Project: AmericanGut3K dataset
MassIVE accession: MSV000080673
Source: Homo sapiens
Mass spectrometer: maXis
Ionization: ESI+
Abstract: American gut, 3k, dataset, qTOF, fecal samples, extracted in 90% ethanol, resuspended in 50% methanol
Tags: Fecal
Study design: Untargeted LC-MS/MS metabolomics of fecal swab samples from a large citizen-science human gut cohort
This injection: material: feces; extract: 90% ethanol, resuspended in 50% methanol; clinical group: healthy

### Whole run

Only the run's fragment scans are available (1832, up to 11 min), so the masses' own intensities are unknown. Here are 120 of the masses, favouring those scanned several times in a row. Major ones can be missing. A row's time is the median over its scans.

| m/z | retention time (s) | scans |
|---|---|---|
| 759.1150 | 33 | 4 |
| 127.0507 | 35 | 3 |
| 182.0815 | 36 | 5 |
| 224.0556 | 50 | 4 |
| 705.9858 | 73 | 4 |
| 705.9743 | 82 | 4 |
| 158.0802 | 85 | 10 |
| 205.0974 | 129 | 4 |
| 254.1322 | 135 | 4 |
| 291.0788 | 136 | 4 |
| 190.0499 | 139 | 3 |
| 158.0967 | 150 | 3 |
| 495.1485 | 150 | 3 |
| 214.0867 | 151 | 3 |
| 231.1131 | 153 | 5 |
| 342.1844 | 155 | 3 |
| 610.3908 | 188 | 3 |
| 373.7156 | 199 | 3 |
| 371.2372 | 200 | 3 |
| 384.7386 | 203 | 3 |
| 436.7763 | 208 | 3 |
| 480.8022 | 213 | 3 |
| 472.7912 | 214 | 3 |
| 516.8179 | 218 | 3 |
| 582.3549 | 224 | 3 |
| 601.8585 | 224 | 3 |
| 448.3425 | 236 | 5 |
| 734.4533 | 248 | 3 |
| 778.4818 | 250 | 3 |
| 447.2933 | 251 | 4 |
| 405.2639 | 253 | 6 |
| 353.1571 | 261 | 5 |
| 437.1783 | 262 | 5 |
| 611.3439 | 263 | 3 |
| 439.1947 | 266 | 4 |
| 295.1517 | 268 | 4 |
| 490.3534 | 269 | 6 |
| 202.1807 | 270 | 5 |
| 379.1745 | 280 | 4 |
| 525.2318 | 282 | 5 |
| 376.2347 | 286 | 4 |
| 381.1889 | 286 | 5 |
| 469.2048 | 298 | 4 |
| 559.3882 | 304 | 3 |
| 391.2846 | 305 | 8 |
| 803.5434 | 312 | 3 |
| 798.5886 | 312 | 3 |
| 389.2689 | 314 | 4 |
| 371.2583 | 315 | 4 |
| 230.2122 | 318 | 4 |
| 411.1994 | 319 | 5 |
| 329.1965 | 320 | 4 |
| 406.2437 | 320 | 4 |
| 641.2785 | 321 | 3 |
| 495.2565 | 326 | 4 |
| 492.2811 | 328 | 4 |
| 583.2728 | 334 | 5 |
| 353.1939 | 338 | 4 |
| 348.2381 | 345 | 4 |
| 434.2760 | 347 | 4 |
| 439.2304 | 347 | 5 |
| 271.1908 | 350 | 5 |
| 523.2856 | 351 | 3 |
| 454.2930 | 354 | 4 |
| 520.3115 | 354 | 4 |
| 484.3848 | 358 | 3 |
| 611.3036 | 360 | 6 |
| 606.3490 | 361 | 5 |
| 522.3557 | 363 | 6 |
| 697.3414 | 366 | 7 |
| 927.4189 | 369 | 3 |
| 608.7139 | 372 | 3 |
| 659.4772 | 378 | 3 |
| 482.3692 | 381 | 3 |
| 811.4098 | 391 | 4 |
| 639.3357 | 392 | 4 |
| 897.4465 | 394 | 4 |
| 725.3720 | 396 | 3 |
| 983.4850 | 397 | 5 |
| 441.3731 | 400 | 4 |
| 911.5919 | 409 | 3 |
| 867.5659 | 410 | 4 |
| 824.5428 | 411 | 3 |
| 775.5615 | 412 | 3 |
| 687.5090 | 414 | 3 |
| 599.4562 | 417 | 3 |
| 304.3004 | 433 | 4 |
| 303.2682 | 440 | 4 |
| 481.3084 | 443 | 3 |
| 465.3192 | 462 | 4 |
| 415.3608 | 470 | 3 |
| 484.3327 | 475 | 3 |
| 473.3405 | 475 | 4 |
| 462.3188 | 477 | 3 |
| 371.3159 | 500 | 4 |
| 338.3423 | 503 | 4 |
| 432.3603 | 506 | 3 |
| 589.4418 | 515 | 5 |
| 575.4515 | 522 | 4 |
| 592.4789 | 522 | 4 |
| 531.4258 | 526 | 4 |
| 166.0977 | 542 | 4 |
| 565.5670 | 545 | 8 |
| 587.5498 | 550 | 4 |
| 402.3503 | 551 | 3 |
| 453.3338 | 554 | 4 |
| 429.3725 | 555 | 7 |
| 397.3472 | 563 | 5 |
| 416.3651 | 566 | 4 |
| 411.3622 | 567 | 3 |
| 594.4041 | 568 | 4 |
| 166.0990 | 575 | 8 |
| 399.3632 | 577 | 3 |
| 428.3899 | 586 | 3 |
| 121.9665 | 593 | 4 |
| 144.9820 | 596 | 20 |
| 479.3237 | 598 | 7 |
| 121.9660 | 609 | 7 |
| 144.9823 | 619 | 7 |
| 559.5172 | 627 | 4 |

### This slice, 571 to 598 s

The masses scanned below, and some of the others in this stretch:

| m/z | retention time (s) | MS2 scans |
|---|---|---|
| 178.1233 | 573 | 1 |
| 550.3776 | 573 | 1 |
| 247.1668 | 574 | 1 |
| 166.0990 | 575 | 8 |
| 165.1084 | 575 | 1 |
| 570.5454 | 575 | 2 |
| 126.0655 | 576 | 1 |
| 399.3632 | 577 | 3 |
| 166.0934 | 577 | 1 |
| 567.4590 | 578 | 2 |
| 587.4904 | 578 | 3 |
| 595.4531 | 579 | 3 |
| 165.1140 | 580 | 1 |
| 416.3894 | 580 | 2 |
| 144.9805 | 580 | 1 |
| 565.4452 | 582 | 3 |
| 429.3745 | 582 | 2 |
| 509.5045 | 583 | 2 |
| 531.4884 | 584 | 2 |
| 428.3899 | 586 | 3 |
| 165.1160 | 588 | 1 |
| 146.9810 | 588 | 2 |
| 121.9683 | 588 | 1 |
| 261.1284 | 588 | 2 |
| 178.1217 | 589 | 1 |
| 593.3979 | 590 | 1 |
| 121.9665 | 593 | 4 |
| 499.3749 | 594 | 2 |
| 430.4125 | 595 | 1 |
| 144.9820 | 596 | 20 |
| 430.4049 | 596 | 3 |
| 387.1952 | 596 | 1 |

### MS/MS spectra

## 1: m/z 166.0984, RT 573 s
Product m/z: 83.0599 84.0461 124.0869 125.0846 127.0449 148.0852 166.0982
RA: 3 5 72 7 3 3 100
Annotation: Mass differences fit C2H2O to 124.0869. By mass alone: 124.0869 C6H10N3+. Ranked ion formulas (unconfirmed): C8H12N3O+ 0.29. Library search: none.

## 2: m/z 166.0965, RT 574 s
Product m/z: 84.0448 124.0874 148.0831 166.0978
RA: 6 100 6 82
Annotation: Likely formula C8H11N3O ([M+H]+, ion C8H12N3O+). (p = 0.88).
Fragment ions: 84.0448 = C4H6NO+; 124.0874 = C6H10N3+; 166.0978 = C8H12N3O+ (precursor)
Chance of each structure for C8H11N3O [M+H]+: CC(=O)Nc1ccc(C)c(N)n1 (in silico): 0.08; CC(=O)Nc1cc(C)cc(N)n1 (in silico): 0.04; CC(=O)Nc1nc(N)ccc1C (in silico): 0.03; something else: 0.85

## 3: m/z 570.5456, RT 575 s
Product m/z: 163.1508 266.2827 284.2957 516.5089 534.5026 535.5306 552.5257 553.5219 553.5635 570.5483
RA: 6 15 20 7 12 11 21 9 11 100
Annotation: Likely formula C35H71NO4 ([M+H]+, ion C35H72NO4+).

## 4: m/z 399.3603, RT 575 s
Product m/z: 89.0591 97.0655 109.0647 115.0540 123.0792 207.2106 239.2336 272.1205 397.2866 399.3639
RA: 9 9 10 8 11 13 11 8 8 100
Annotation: Ion formula C28H47O+; adduct and structure open. This scan alone may not settle the call.

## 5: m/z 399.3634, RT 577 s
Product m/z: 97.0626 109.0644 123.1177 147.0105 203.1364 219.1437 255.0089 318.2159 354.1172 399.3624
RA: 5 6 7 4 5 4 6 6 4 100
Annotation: Best ion formula, uncertain: C28H47O+.

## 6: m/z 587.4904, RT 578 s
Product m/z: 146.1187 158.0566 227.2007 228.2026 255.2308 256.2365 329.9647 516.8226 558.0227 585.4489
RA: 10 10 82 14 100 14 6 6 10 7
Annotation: Best ion formula, uncertain: C34H67O7+. This scan alone may not settle the call. (p = 0.83).
Fragment ions: 227.2007 = C14H27O2+; 255.2308 = C16H31O2+

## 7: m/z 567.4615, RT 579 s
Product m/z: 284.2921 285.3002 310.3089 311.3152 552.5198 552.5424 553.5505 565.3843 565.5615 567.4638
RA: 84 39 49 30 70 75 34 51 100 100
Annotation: No formula scored well. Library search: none.

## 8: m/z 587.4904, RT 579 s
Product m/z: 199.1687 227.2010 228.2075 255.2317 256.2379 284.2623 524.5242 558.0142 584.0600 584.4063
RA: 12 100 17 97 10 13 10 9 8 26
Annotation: Best ion formula, uncertain: C34H67O7+. This scan alone may not settle the call. (p = 0.82).
Fragment ions: 199.1687 = C12H23O2+; 227.2010 = C14H27O2+; 255.2317 = C16H31O2+

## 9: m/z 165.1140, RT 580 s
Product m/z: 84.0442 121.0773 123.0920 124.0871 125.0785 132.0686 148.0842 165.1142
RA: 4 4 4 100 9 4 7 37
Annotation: Ion formula C8H13N4+; adduct and structure open. This scan alone may not settle the call. (p = 0.93).
Fragment ions: 124.0871 = C6H10N3+; 165.1142 = C8H13N4+ (precursor)

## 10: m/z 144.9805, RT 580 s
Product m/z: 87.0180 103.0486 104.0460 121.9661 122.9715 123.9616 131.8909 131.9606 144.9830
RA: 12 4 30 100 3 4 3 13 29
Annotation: Reads as inorganic or metal-containing ion. This scan alone may not settle the call. (p = 0.74)

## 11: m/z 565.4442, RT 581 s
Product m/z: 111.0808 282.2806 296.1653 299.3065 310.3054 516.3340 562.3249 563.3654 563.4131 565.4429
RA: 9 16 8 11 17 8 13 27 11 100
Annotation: Best ion formula, uncertain: C32H62NaO6+. Another ion of the same compound would help confirm this.

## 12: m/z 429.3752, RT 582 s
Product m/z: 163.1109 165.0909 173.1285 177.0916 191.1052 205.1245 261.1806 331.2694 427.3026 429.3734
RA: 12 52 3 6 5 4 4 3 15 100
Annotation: Ion formula C29H49O2+; adduct and structure open. This scan alone may not settle the call. (p = 0.97).
Fragment ions: 163.1109 = C11H15O+; 165.0909 = C10H13O2+; 177.0916 = C11H13O2+; 429.3734 = C29H49O2+ (precursor)

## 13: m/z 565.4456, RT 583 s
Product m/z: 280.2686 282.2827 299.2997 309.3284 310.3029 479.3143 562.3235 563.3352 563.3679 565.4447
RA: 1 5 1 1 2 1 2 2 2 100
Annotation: Best ion formula, uncertain: C32H62NaO6+. Another ion of the same compound would help confirm this.

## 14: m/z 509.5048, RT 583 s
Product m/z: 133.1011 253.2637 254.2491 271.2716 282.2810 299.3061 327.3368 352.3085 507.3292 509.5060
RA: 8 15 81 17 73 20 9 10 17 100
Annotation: Best ion formula, uncertain: C32H65N2O2+. This scan alone may not settle the call. (p = 0.78).
Fragment ions: 253.2637 = C16H33N2+; 254.2491 = C16H32NO+; 299.3061 = C18H39N2O+; 327.3368 = C20H43N2O+; 509.5060 = C32H65N2O2+ (precursor)
Chance of each structure for C32H64N2O2 [M+H]+: N-[2-(tetradecanoylamino)ethyl]hexadecanamide, CCCCCCCCCCCCCCCC(=O)NCCNC(=O)CCCCCCCCCCCCC: 0.11; N-[4-(tetradecanoylamino)butyl]tetradecanamide, CCCCCCCCCCCCCC(=O)NCCCCNC(=O)CCCCCCCCCCCCC: 0.03; something else: 0.86

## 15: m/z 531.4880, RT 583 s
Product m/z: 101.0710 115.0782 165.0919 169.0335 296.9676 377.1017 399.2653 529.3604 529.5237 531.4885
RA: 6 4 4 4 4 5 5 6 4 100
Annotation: Best ion formula, uncertain: C32H64N2NaO2+. Another ion of the same compound would help confirm this.

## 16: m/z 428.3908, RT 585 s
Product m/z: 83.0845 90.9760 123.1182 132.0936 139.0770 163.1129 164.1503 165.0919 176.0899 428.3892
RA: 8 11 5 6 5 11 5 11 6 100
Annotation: By mass alone: 165.0919 C10H13O2+. No formula scored well. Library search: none.

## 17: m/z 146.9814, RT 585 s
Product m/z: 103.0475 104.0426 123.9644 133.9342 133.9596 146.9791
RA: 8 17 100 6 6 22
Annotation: Reads as inorganic or metal-containing ion. This scan alone may not settle the call. (p = 0.62)

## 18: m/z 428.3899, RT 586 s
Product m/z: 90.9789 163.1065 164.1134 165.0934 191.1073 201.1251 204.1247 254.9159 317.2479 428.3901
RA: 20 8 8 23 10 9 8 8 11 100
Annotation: No formula scored well. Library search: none.

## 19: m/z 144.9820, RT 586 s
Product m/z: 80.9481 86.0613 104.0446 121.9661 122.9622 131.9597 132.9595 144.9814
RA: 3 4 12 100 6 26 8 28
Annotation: Reads as inorganic or metal-containing ion. (p = 0.80)

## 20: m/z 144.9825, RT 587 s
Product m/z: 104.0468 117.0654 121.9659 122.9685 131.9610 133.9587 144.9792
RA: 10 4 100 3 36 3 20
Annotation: Reads as inorganic or metal-containing ion. (p = 0.80)

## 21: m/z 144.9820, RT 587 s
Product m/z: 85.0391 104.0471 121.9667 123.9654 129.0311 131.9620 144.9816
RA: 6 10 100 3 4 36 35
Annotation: Reads as inorganic or metal-containing ion. (p = 0.80)

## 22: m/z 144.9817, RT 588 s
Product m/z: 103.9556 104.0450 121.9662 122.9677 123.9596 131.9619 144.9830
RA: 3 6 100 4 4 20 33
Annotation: Reads as inorganic or metal-containing ion. (p = 0.80)

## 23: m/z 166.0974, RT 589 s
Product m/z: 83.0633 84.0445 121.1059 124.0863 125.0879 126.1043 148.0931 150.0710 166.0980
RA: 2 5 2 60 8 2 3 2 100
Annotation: Likely formula C8H11N3O ([M+H]+, ion C8H12N3O+). (p = 0.91). Likely class: Organonitrogen compounds. This scan alone may not settle the call.
Fragment ions: 84.0445 = C4H6NO+; 124.0863 = C6H10N3+; 166.0980 = C8H12N3O+ (precursor)

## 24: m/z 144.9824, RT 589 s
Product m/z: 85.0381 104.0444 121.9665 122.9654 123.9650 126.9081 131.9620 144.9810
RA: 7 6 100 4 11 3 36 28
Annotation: Reads as inorganic or metal-containing ion. (p = 0.80)

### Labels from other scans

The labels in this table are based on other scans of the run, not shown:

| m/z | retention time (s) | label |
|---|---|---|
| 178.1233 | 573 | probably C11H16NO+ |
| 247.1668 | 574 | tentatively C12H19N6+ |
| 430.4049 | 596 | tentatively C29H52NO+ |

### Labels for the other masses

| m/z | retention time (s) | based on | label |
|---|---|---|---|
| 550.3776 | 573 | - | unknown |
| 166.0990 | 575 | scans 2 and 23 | probably C8H11N3O [M+H]+ |
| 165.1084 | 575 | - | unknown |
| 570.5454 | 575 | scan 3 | probably C35H71NO4 [M+H]+ |
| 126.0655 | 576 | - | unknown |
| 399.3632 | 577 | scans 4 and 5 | probably C28H47O+ |
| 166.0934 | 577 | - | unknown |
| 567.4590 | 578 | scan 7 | unknown |
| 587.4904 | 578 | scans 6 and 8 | tentatively C34H67O7+ |
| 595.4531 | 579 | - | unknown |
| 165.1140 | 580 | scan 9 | probably C8H13N4+ |
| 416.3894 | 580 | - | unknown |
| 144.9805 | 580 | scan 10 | probably an inorganic or metal-containing ion |
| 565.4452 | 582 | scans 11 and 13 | tentatively C32H62NaO6+ |
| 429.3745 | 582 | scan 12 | probably C29H49O2+ |
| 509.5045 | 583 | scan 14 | tentatively C32H65N2O2+ |
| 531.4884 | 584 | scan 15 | tentatively C32H64N2NaO2+ |
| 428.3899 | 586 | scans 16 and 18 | unknown |
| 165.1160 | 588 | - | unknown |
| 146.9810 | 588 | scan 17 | probably an inorganic or metal-containing ion |
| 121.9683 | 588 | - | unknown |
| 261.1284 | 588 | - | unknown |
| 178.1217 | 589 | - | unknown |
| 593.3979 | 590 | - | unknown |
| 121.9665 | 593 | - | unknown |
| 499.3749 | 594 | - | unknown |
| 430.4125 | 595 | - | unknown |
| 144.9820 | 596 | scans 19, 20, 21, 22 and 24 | probably an inorganic or metal-containing ion |
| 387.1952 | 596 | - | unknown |